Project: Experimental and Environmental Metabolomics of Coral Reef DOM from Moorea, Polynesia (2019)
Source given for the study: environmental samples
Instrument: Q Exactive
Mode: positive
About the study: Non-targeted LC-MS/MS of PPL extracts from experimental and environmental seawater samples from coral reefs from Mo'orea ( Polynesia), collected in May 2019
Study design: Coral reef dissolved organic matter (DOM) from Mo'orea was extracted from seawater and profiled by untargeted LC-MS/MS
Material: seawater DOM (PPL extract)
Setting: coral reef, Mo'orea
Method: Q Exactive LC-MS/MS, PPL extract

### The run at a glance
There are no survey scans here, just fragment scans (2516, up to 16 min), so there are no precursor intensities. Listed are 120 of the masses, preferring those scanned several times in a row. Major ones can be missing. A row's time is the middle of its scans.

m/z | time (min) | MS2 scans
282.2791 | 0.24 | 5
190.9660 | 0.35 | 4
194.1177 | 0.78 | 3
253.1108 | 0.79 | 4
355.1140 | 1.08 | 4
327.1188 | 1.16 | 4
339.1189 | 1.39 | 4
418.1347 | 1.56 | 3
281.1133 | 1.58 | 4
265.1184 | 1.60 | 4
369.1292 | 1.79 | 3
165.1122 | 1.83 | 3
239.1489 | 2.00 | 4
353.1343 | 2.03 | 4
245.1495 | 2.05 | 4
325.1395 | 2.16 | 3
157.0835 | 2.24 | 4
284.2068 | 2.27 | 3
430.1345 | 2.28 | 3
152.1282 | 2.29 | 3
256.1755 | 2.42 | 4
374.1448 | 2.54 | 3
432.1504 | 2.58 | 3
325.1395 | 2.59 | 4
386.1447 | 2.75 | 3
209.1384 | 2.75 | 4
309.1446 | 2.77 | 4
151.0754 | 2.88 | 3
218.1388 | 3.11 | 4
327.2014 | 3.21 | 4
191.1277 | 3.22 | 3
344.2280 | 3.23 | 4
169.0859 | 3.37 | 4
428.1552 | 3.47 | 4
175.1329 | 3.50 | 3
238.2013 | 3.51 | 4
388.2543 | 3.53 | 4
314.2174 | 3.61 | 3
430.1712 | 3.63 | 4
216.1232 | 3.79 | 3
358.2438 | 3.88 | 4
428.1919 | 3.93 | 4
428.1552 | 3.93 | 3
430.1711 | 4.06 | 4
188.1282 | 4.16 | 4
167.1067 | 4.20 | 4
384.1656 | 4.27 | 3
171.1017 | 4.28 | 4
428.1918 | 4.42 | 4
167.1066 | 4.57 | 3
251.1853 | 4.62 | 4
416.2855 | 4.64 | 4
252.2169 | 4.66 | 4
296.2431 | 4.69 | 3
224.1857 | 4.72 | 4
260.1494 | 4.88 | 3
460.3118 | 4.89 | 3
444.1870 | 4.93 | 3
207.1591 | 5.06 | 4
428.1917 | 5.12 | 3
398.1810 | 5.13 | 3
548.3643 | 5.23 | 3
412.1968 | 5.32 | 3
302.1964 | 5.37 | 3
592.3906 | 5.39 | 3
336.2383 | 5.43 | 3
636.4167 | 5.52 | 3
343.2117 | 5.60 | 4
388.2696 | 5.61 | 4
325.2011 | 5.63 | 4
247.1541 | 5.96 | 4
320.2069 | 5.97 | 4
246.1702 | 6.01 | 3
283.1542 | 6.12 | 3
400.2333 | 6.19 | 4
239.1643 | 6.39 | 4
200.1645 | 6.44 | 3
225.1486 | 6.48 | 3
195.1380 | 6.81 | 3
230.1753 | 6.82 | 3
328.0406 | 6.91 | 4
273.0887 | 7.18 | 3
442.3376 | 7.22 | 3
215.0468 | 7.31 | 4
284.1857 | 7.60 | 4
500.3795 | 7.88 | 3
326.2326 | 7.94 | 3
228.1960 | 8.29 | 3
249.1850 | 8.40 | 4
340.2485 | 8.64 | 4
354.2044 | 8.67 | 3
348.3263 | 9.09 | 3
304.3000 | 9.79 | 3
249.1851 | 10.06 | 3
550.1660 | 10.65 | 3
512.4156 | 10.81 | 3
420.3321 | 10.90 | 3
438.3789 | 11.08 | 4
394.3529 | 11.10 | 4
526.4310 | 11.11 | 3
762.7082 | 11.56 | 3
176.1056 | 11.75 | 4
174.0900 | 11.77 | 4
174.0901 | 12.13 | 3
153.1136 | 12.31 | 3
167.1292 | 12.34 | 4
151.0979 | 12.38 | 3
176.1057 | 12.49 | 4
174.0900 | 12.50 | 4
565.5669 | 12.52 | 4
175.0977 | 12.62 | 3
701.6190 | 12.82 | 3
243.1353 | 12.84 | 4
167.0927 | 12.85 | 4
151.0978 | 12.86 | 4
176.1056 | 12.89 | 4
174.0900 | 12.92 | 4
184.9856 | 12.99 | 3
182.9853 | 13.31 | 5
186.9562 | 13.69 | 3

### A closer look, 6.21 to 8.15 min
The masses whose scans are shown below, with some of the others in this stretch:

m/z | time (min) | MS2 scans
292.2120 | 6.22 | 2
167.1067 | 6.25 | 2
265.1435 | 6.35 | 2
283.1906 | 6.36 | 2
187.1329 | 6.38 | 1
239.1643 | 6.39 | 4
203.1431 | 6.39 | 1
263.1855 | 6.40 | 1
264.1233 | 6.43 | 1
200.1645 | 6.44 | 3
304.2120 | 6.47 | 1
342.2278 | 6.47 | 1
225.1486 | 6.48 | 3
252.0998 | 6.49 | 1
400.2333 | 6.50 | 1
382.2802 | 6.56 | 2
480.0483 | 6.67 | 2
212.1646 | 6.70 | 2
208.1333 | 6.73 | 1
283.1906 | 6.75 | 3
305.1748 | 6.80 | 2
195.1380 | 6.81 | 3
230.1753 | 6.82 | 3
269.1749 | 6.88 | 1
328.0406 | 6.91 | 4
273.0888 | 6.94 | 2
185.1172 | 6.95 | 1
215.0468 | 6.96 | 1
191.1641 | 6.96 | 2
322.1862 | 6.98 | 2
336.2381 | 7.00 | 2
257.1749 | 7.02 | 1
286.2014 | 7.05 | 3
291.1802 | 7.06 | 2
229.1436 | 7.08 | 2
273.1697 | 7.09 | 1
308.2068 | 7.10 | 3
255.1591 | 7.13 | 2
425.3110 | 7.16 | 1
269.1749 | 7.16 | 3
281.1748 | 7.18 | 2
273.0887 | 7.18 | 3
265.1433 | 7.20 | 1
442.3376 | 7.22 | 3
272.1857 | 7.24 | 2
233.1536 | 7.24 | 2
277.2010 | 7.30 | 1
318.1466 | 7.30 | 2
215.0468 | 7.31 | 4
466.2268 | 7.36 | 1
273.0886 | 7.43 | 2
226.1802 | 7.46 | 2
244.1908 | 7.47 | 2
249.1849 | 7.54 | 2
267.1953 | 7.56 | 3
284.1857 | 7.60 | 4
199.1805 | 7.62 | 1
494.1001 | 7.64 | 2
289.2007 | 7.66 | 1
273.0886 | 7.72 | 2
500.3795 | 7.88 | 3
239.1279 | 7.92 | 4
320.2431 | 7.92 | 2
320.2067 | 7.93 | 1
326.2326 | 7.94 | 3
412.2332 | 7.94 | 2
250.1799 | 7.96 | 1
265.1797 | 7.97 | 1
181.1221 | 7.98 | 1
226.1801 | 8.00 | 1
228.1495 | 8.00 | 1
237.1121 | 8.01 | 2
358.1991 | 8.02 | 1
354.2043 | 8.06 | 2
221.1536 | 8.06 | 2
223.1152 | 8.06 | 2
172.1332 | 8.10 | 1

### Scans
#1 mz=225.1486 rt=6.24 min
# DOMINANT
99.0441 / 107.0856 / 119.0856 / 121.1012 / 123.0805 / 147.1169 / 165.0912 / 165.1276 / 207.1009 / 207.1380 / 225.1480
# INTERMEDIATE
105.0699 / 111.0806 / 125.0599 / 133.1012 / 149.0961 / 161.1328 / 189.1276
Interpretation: Level 3: related to the [M+H]+ ion of Walleminone, C=C1CC(O)C(O)C(C)C(=O)CC2C1CC2(C)C, with -C2H4 (-28.0313 Da). That gives C13H20O3 ([M+H]+). Treat the relationship as a lead only.
Assigned peaks:
225.1480 precursor
207.1380 C13H19O2+
189.1276 C13H17O+
165.1276 C11H17O+
165.0912 C10H13O2+
161.1328 C12H17+
149.0961 C10H13O+
147.1169 C11H15+
133.1012 C10H13+
125.0599 C7H9O2+
123.0805 C8H11O+
121.1012 C9H13+
119.0856 C9H11+
107.0856 C8H11+
105.0699 C8H9+

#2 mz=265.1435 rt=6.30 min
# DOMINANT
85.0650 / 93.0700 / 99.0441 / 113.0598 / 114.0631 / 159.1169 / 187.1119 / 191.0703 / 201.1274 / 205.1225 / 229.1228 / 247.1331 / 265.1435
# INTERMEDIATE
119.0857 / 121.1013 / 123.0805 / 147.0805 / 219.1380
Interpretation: Composition C15H21O4+; not identified further. (p = 1.00).
Assigned peaks:
265.1435 precursor
247.1331 C15H19O3+
229.1228 C15H17O2+
219.1380 C14H19O2+
205.1225 C13H17O2+
201.1274 C14H17O+
191.0703 C11H11O3+
187.1119 C13H15O+
159.1169 C12H15+
147.0805 C10H11O+
123.0805 C8H11O+
121.1013 C9H13+
119.0857 C9H11+
113.0598 C6H9O2+
99.0441 C5H7O2+
93.0700 C7H9+
85.0650 C5H9O+

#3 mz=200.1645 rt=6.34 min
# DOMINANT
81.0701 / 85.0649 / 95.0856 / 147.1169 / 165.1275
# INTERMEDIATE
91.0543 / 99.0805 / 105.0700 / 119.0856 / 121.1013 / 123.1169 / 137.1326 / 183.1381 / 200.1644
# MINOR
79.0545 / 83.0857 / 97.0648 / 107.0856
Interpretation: Composition C11H22NO2+; not identified further. (p = 0.96).
Assigned peaks:
200.1644 precursor
183.1381 C11H19O2+
165.1275 C11H17O+
147.1169 C11H15+
137.1326 C10H17+
123.1169 C9H15+
121.1013 C9H13+
119.0856 C9H11+
107.0856 C8H11+
105.0700 C8H9+
99.0805 C6H11O+
97.0648 C6H9O+
95.0856 C7H11+
91.0543 C7H7+
85.0649 C5H9O+
83.0857 C6H11+
81.0701 C6H9+
79.0545 C6H7+

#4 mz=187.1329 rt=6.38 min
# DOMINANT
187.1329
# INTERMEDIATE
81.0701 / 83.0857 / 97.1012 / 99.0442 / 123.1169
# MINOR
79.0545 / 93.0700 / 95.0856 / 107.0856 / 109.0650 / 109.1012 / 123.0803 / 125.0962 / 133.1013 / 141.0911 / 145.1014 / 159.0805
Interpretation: Composition C10H19O3+; not identified further. (p = 1.00).
Assigned peaks:
187.1329 precursor
141.0911 C8H13O2+
133.1013 C10H13+
125.0962 C8H13O+
123.1169 C9H15+
123.0803 C8H11O+
109.1012 C8H13+
109.0650 C7H9O+
107.0856 C8H11+
99.0442 C5H7O2+
97.1012 C7H13+
95.0856 C7H11+
93.0700 C7H9+
83.0857 C6H11+
81.0701 C6H9+
79.0545 C6H7+

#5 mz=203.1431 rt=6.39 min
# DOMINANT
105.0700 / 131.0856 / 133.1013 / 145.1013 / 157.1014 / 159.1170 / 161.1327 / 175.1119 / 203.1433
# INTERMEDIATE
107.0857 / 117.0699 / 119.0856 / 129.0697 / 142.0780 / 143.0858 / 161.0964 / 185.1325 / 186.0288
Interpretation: Composition C14H19O+; not identified further. (p = 1.00).
Assigned peaks:
203.1433 precursor
185.1325 C14H17+
175.1119 C12H15O+
161.1327 C12H17+
161.0964 C11H13O+
159.1170 C12H15+
157.1014 C12H13+
145.1013 C11H13+
143.0858 C11H11+
142.0780 C11H10+•
133.1013 C10H13+
131.0856 C10H11+
129.0697 C10H9+
119.0856 C9H11+
117.0699 C9H9+
107.0857 C8H11+
105.0700 C8H9+

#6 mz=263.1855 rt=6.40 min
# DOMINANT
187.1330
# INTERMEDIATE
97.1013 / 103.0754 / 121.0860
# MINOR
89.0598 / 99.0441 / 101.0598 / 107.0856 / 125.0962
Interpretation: Ion C13H27O5+, likely [M+H]+ of C13H26O5; structure open. (p = 0.99). Class: Fatty Acyls.
Assigned peaks:
187.1330 C10H19O3+
125.0962 C8H13O+
121.0860 C5H13O3+
107.0856 C8H11+
103.0754 C5H11O2+
101.0598 C5H9O2+
99.0441 C5H7O2+
97.1013 C7H13+
89.0598 C4H9O2+
Ranked candidates for C13H26O5 [M+H]+:
COCCOCCOC(=O)CCCCCCCO (in silico) 0.17
not listed 0.83

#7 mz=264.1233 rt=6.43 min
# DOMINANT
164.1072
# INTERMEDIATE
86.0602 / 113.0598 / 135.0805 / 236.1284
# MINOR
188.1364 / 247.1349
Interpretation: Composition C14H18NO4+; not identified further. (p = 1.00).
Assigned peaks:
236.1284 C13H18NO3+
164.1072 C10H14NO+
135.0805 C9H11O+
113.0598 C6H9O2+
86.0602 C4H8NO+

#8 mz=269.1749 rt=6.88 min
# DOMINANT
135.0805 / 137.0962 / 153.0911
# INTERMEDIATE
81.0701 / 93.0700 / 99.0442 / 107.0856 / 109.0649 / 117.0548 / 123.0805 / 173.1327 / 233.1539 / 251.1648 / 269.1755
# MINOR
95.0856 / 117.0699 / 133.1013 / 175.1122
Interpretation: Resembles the [M+H]+ spectrum of Alyxialactone (CC1C(O)CC2C(CO)C(=O)OCC12, m/z 201.1121); the precursor differs by +C5H8. Likely C15H24O4, observed as [M+H]+. The link is tentative.
Assigned peaks:
269.1755 precursor
251.1648 C15H23O3+
233.1539 C15H21O2+
175.1122 C12H15O+
173.1327 C13H17+
153.0911 C9H13O2+
137.0962 C9H13O+
135.0805 C9H11O+
123.0805 C8H11O+
117.0699 C9H9+
109.0649 C7H9O+
107.0856 C8H11+
95.0856 C7H11+
93.0700 C7H9+
81.0701 C6H9+

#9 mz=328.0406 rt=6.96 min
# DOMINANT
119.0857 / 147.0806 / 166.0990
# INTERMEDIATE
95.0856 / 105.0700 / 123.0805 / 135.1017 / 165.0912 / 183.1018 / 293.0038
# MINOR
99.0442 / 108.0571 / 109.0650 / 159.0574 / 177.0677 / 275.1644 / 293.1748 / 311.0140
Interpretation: Precursor loses H2O + NH3 to 293.0038. Fragments with one fitting formula: 123.0805 C8H11O+, 119.0857 C9H11+, 109.0650 C7H9O+, 105.0700 C8H9+, 99.0442 C5H7O2+, 95.0856 C7H11+. Ranked ion formulas (unconfirmed): C14H15ClNO4S+ 0.37. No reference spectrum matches.

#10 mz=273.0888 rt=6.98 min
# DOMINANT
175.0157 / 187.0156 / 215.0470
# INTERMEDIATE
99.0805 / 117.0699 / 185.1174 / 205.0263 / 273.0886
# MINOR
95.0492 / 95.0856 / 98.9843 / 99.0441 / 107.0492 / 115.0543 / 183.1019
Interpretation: Ion formula probably C12H18O5P+. (p = 0.78).
Assigned peaks:
273.0886 precursor
215.0470 C9H12O4P+
205.0263 C7H10O5P+
187.0156 C7H8O4P+
175.0157 C6H8O4P+
117.0699 C9H9+
115.0543 C9H7+
107.0492 C7H7O+
99.0805 C6H11O+
99.0441 C5H7O2+
98.9843 H4O4P+
95.0856 C7H11+
95.0492 C6H7O+

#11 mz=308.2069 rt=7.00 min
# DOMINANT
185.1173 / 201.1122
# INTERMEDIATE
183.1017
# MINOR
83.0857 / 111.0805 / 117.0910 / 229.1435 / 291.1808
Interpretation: Ion C14H30NO6+, likely [M+NH4]+ of C14H26O6; structure open. Some main peaks are unassigned, so the spectrum may be mixed.

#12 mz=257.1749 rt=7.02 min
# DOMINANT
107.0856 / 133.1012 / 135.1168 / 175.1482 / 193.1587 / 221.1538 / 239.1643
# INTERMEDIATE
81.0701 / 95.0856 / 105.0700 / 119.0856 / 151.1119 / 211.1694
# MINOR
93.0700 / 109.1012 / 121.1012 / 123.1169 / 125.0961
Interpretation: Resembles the [M+H]+ spectrum of Dodecanedioic acid (O=C(O)CCCCCCCCCCC(=O)O, m/z 231.1591); the precursor differs by +C2H2. Likely C14H24O4, observed as [M+H]+. The formula is firmer than the structure.
Assigned peaks:
239.1643 C14H23O3+
221.1538 C14H21O2+
211.1694 C13H23O2+
193.1587 C13H21O+
175.1482 C13H19+
151.1119 C10H15O+
135.1168 C10H15+
133.1012 C10H13+
125.0961 C8H13O+
123.1169 C9H15+
121.1012 C9H13+
119.0856 C9H11+
109.1012 C8H13+
107.0856 C8H11+
105.0700 C8H9+
95.0856 C7H11+
93.0700 C7H9+
81.0701 C6H9+

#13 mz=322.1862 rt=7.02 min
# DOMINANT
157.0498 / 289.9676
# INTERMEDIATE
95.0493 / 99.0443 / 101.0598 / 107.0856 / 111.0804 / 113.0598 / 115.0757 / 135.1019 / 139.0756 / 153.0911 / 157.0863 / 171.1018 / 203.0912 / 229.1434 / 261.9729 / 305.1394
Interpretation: Ion C14H28NO7+, likely [M+NH4]+ of C14H24O7; structure open. A better scan would help confirm this. (p = 0.88).
Assigned peaks:
229.1434 C12H21O4+
203.0912 C9H15O5+
171.1018 C9H15O3+
157.0863 C8H13O3+
157.0498 C7H9O4+
153.0911 C9H13O2+
139.0756 C8H11O2+
135.1019 C6H15O3+
115.0757 C6H11O2+
113.0598 C6H9O2+
111.0804 C7H11O+
107.0856 C8H11+
101.0598 C5H9O2+
99.0443 C5H7O2+
95.0493 C6H7O+

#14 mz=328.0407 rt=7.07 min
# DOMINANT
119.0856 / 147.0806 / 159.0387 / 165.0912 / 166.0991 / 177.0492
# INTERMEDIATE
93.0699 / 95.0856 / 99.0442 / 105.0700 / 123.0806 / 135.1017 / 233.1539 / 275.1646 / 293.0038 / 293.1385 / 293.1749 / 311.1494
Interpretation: Precursor loses H2O + NH3 to 293.0038. Fragments with one fitting formula: 123.0806 C8H11O+, 119.0856 C9H11+, 105.0700 C8H9+, 99.0442 C5H7O2+, 95.0856 C7H11+, 93.0699 C7H9+. No confident formula. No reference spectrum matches.

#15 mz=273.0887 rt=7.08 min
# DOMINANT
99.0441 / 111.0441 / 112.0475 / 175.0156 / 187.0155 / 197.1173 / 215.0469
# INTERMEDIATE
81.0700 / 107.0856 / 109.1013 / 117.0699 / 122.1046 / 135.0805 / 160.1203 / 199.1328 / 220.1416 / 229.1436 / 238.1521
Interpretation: Ion formula probably C12H18O5P+. A better scan would help confirm this. (p = 0.76).
Assigned peaks:
215.0469 C9H12O4P+
187.0155 C7H8O4P+
175.0156 C6H8O4P+
135.0805 C9H11O+
117.0699 C9H9+
111.0441 C6H7O2+
109.1013 C8H13+
107.0856 C8H11+
99.0441 C5H7O2+
81.0700 C6H9+

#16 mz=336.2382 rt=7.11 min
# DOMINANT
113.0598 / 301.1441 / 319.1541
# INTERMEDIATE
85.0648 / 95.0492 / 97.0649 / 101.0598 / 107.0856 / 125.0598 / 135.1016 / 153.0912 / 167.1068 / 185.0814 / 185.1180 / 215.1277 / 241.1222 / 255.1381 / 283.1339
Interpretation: Ion C16H34NO6+, likely [M+NH4]+ of C16H30O6; structure open. (p = 0.88).
Assigned peaks:
167.1068 C10H15O2+
153.0912 C9H13O2+
135.1016 C6H15O3+
125.0598 C7H9O2+
113.0598 C6H9O2+
107.0856 C8H11+
101.0598 C5H9O2+
97.0649 C6H9O+
95.0492 C6H7O+
85.0648 C5H9O+

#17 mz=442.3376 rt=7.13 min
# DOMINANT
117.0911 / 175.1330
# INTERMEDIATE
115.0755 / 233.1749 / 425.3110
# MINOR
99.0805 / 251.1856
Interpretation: Likely PPG (7), CC(O)COC(C)COC(C)COC(C)COC(C)COC(C)COC(C)CO (C21H44O8, [M+NH4]+). (p = 0.76). Class: Organooxygen compounds.
Assigned peaks:
425.3110 C21H45O8+
251.1856 C12H27O5+
233.1749 C12H25O4+
175.1330 C9H19O3+
117.0911 C6H13O2+
115.0755 C6H11O2+
99.0805 C6H11O+
Ranked candidates for C21H44O8 [M+NH4]+:
PPG (7), CC(O)COC(C)COC(C)COC(C)COC(C)COC(C)COC(C)CO 0.76
CC(O)COCC(C)OCC(C)OCC(C)OCC(C)OCC(C)OCC(C)O 0.04
not listed 0.20

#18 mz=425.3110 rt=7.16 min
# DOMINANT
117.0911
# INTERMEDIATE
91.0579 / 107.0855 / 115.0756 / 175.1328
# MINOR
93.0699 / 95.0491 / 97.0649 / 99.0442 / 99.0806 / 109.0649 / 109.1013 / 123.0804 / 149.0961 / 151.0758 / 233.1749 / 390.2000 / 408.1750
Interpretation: Appears at about the same time as scan 17, and the two masses fit one molecule, C21H44O8, as [M+NH4]+ there and [M+H]+ here. Likely PPG (7), CC(O)COC(C)COC(C)COC(C)COC(C)COC(C)COC(C)CO or a close isomer (C21H44O8, [M+H]+). (p = 0.79). Class: Organooxygen compounds.
Assigned peaks:
233.1749 C12H25O4+
175.1328 C9H19O3+
151.0758 C9H11O2+
149.0961 C10H13O+
123.0804 C8H11O+
117.0911 C6H13O2+
115.0756 C6H11O2+
109.1013 C8H13+
109.0649 C7H9O+
107.0855 C8H11+
99.0806 C6H11O+
99.0442 C5H7O2+
97.0649 C6H9O+
95.0491 C6H7O+
93.0699 C7H9+
Ranked candidates for C21H44O8 [M+H]+:
PPG (7), CC(O)COC(C)COC(C)COC(C)COC(C)COC(C)COC(C)CO 0.29
CC(O)COCC(C)OCC(C)OCC(C)OCC(C)OCC(C)OCC(C)O 0.05
OCCCOCCCOCCCOCCCOCCCOCCCOCCCO 0.04
not listed 0.62

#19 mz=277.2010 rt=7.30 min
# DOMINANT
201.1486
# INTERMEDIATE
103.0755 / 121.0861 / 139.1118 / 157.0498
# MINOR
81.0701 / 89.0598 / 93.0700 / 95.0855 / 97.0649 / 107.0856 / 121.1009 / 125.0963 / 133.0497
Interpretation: Ion C14H29O5+, likely [M+H]+ of C14H28O5; structure open. (p = 0.99).
Assigned peaks:
201.1486 C11H21O3+
139.1118 C9H15O+
133.0497 C5H9O4+
125.0963 C8H13O+
121.1009 C9H13+
121.0861 C5H13O3+
107.0856 C8H11+
103.0755 C5H11O2+
97.0649 C6H9O+
95.0855 C7H11+
93.0700 C7H9+
89.0598 C4H9O2+
81.0701 C6H9+
Ranked candidates for C14H28O5 [M+H]+:
COCCOCCOC(=O)CCCCCCCCO (in silico) 0.13
not listed 0.87

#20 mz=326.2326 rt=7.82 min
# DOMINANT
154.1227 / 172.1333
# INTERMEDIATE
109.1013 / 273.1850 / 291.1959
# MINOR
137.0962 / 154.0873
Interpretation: Composition C18H32NO4+; not identified further. (p = 1.00).
Assigned peaks:
291.1959 C18H27O3+
273.1850 C18H25O2+
172.1333 C9H18NO2+
154.1227 C9H16NO+
154.0873 C8H12NO2+
137.0962 C9H13O+
109.1013 C8H13+

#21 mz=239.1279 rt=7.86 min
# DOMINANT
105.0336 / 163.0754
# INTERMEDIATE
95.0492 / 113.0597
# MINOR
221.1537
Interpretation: Ion C13H19O4+, likely [M+H]+ of C13H18O4; structure open. (p = 0.99). Class: Benzene and substituted derivatives.
Assigned peaks:
163.0754 C10H11O2+
113.0597 C6H9O2+
105.0336 C7H5O+
95.0492 C6H7O+

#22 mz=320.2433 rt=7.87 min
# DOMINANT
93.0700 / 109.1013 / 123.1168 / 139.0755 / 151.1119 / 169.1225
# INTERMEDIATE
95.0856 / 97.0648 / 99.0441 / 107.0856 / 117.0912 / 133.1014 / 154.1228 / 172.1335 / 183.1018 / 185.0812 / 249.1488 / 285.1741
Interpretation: Composition C16H34NO5+; not identified further. This ion alone may not settle the call. (p = 0.94).
Assigned peaks:
172.1335 C9H18NO2+
169.1225 C10H17O2+
154.1228 C9H16NO+
151.1119 C10H15O+
139.0755 C8H11O2+
133.1014 C10H13+
123.1168 C9H15+
117.0912 C6H13O2+
109.1013 C8H13+
107.0856 C8H11+
99.0441 C5H7O2+
97.0648 C6H9O+
95.0856 C7H11+
93.0700 C7H9+

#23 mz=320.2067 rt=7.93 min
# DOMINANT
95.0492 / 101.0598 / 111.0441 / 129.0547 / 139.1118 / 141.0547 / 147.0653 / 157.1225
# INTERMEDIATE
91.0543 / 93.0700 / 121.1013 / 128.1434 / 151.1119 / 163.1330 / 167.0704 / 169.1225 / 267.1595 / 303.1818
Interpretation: Ion C15H30NO6+, likely [M+NH4]+ of C15H26O6; structure open. (p = 0.96).
Assigned peaks:
267.1595 C15H23O4+
169.1225 C10H17O2+
167.0704 C9H11O3+
163.1330 C8H19O3+
157.1225 C9H17O2+
151.1119 C10H15O+
147.0653 C6H11O4+
141.0547 C7H9O3+
139.1118 C9H15O+
129.0547 C6H9O3+
121.1013 C9H13+
111.0441 C6H7O2+
101.0598 C5H9O2+
95.0492 C6H7O+
93.0700 C7H9+
91.0543 C7H7+

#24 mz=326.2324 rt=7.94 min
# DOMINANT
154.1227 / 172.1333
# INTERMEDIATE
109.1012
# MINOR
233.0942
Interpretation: Composition C18H32NO4+; not identified further. (p = 1.00).
Assigned peaks:
172.1333 C9H18NO2+
154.1227 C9H16NO+
109.1012 C8H13+

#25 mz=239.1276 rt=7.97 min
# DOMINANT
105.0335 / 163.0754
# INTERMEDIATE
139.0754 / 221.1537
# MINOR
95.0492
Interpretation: Ion C13H19O4+, likely [M+H]+ of C13H18O4; structure open. (p = 0.98). Class: Benzene and substituted derivatives.
Assigned peaks:
163.0754 C10H11O2+
139.0754 C8H11O2+
105.0335 C7H5O+
95.0492 C6H7O+

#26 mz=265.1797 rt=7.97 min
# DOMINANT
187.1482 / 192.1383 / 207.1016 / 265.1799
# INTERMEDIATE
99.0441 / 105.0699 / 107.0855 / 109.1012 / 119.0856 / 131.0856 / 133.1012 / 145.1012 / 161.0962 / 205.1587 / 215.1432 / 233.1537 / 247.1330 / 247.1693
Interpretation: Composition C16H25O3+; not identified further. (p = 1.00).
Assigned peaks:
265.1799 precursor
247.1693 C16H23O2+
233.1537 C15H21O2+
215.1432 C15H19O+
207.1016 C12H15O3+
205.1587 C14H21O+
187.1482 C14H19+
161.0962 C11H13O+
145.1012 C11H13+
133.1012 C10H13+
131.0856 C10H11+
119.0856 C9H11+
109.1012 C8H13+
107.0855 C8H11+
105.0699 C8H9+
99.0441 C5H7O2+

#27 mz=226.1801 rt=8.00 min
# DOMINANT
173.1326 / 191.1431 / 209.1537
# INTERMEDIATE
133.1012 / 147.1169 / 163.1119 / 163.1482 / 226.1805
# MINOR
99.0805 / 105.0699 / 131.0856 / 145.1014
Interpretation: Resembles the [M+NH4]+ spectrum of Isolactarorufin (CC1(C)CC2C(C1)C(C)(O)C13CC1(COC3=O)C2O, m/z 284.1856); the precursor differs by -C2H2O2. So [M+NH4]+ of C13H20O2. Treat the relationship as a lead only.
Assigned peaks:
226.1805 precursor
209.1537 C13H21O2+
191.1431 C13H19O+
173.1326 C13H17+
163.1482 C12H19+
147.1169 C11H15+
145.1014 C11H13+
133.1012 C10H13+
131.0856 C10H11+
105.0699 C8H9+

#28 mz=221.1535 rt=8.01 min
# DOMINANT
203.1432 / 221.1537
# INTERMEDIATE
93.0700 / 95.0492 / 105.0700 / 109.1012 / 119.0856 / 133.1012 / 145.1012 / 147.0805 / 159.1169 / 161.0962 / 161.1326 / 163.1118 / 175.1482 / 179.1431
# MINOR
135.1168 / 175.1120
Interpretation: Composition C14H21O2+; not identified further. (p = 0.99).
Assigned peaks:
221.1537 precursor
203.1432 C14H19O+
179.1431 C12H19O+
175.1482 C13H19+
175.1120 C12H15O+
163.1118 C11H15O+
161.1326 C12H17+
161.0962 C11H13O+
159.1169 C12H15+
147.0805 C10H11O+
145.1012 C11H13+
135.1168 C10H15+
133.1012 C10H13+
119.0856 C9H11+
109.1012 C8H13+
105.0700 C8H9+
95.0492 C6H7O+
93.0700 C7H9+

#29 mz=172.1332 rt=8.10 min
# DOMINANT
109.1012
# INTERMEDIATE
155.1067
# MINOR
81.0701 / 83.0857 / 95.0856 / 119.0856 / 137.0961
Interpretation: Composition C9H18NO2+; not identified further. (p = 1.00).
Assigned peaks:
155.1067 C9H15O2+
137.0961 C9H13O+
119.0856 C9H11+
109.1012 C8H13+
95.0856 C7H11+
83.0857 C6H11+
81.0701 C6H9+

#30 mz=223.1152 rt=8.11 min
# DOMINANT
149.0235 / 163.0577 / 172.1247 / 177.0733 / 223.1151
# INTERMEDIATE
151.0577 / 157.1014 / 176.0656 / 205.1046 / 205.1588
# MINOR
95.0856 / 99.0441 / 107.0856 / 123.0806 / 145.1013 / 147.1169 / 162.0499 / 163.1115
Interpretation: Composition C13H19OS+; not identified further. (p = 0.97).
Assigned peaks:
223.1151 precursor
205.1046 C13H17S+
177.0733 C11H13S+
176.0656 C11H12S+•
172.1247 C13H16+•
163.1115 C11H15O+
163.0577 C10H11S+
157.1014 C12H13+
151.0577 C9H11S+
147.1169 C11H15+
145.1013 C11H13+
123.0806 C8H11O+
107.0856 C8H11+
95.0856 C7H11+

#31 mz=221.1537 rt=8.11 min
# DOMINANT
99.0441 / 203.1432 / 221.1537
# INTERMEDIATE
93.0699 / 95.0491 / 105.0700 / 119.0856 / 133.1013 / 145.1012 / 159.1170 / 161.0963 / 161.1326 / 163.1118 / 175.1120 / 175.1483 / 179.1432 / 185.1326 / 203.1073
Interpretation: Composition C14H21O2+; not identified further. (p = 1.00).
Assigned peaks:
221.1537 precursor
203.1432 C14H19O+
185.1326 C14H17+
179.1432 C12H19O+
175.1483 C13H19+
175.1120 C12H15O+
163.1118 C11H15O+
161.1326 C12H17+
161.0963 C11H13O+
159.1170 C12H15+
145.1012 C11H13+
133.1013 C10H13+
119.0856 C9H11+
105.0700 C8H9+
99.0441 C5H7O2+
95.0491 C6H7O+
93.0699 C7H9+

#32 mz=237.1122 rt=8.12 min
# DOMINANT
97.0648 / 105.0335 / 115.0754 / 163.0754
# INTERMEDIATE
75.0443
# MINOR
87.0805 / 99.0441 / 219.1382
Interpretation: Ion C13H17O4+, likely [M+H]+ of C13H16O4; structure open. (p = 0.95). Class: Benzene and substituted derivatives.
Assigned peaks:
163.0754 C10H11O2+
115.0754 C6H11O2+
105.0335 C7H5O+
99.0441 C5H7O2+
97.0648 C6H9O+
87.0805 C5H11O+
75.0443 C3H7O2+

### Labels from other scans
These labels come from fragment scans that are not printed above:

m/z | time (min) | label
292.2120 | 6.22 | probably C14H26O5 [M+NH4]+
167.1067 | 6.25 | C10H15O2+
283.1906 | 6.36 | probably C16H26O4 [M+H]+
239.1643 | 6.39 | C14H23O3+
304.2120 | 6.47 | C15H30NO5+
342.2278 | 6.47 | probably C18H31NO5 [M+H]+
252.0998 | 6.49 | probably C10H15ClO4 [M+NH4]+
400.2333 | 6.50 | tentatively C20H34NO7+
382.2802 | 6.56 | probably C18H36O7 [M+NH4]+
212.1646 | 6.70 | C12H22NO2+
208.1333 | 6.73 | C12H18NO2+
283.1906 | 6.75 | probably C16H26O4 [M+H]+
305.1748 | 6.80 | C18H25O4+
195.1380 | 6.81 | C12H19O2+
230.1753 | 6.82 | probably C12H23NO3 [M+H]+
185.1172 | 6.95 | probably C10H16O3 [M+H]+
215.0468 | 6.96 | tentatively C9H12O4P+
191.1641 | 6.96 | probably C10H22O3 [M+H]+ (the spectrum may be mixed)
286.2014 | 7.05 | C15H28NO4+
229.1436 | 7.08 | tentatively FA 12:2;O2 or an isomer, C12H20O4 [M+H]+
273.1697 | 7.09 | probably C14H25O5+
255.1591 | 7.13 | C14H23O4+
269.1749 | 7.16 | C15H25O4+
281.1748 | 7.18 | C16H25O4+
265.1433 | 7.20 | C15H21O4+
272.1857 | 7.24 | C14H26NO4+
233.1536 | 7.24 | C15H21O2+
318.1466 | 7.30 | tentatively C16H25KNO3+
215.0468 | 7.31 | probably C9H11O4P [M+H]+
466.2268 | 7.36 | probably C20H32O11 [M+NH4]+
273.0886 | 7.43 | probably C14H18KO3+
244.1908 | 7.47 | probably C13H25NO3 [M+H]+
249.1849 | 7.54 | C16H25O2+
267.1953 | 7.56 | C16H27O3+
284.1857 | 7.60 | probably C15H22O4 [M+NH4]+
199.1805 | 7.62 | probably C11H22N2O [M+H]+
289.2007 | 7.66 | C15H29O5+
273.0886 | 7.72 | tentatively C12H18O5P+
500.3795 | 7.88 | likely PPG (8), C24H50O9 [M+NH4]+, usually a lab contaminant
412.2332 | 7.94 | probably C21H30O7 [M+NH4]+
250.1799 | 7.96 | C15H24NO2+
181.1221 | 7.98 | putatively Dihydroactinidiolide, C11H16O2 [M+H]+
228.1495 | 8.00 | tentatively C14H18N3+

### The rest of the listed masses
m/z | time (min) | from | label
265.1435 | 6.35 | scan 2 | C15H21O4+
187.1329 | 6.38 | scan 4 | C10H19O3+
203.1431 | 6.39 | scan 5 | C14H19O+
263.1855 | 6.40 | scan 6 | probably C13H26O5 [M+H]+
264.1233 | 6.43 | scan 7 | C14H18NO4+
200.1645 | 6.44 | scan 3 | C11H22NO2+
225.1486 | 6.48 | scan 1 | probably C13H20O3 [M+H]+
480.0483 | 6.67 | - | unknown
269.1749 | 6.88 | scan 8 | probably C15H24O4 [M+H]+
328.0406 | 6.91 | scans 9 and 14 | unknown
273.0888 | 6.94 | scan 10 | tentatively C12H18O5P+
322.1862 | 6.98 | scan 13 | probably C14H24O7 [M+NH4]+
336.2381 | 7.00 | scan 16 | probably C16H30O6 [M+NH4]+
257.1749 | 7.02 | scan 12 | probably C14H24O4 [M+H]+
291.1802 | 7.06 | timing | probably [M+H]+ of the molecule that gives 308.2068 (C14H26O6)
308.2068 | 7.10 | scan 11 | probably C14H26O6 [M+NH4]+ (the spectrum may be mixed)
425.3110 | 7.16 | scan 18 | likely PPG (7) or an isomer, C21H44O8 [M+H]+, usually a lab contaminant
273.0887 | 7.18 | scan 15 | tentatively C12H18O5P+
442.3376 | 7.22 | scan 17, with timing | probably [M+NH4]+ of the molecule that gives 425.3110 (likely PPG (7) or an isomer), usually a lab contaminant
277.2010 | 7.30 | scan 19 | probably C14H28O5 [M+H]+
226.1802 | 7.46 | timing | probably [M+H-H2O]+ of the molecule that gives 244.1908 (C13H25NO3)
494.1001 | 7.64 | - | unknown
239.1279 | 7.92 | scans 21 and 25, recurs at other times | probably C13H18O4 [M+H]+ (perhaps background, or a peak's tail)
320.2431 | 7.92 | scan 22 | probably C16H34NO5+
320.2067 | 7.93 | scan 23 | probably C15H26O6 [M+NH4]+
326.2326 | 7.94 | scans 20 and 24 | C18H32NO4+
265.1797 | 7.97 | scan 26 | C16H25O3+
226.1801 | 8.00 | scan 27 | probably C13H20O2 [M+NH4]+
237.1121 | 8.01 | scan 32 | probably C13H16O4 [M+H]+
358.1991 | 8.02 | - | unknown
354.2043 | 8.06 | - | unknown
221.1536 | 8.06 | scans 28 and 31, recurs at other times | C14H21O2+ (perhaps background, or a peak's tail)
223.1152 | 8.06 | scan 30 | C13H19OS+
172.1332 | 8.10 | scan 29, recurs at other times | C9H18NO2+ (perhaps background, or a peak's tail)

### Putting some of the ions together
- At 7.10 min, 2 masses probably come from one molecule, C14H26O6: 308.2068 [M+NH4]+ and 291.1802 [M+H]+.
- At 7.16 min, 2 masses probably come from one molecule, likely PPG (7) or an isomer (C21H44O8), usually a lab contaminant: 425.3110 [M+H]+ and 442.3376 [M+NH4]+.
- At 7.47 min, 2 masses probably come from one molecule, C13H25NO3: 244.1908 [M+H]+ and 226.1802 [M+H-H2O]+.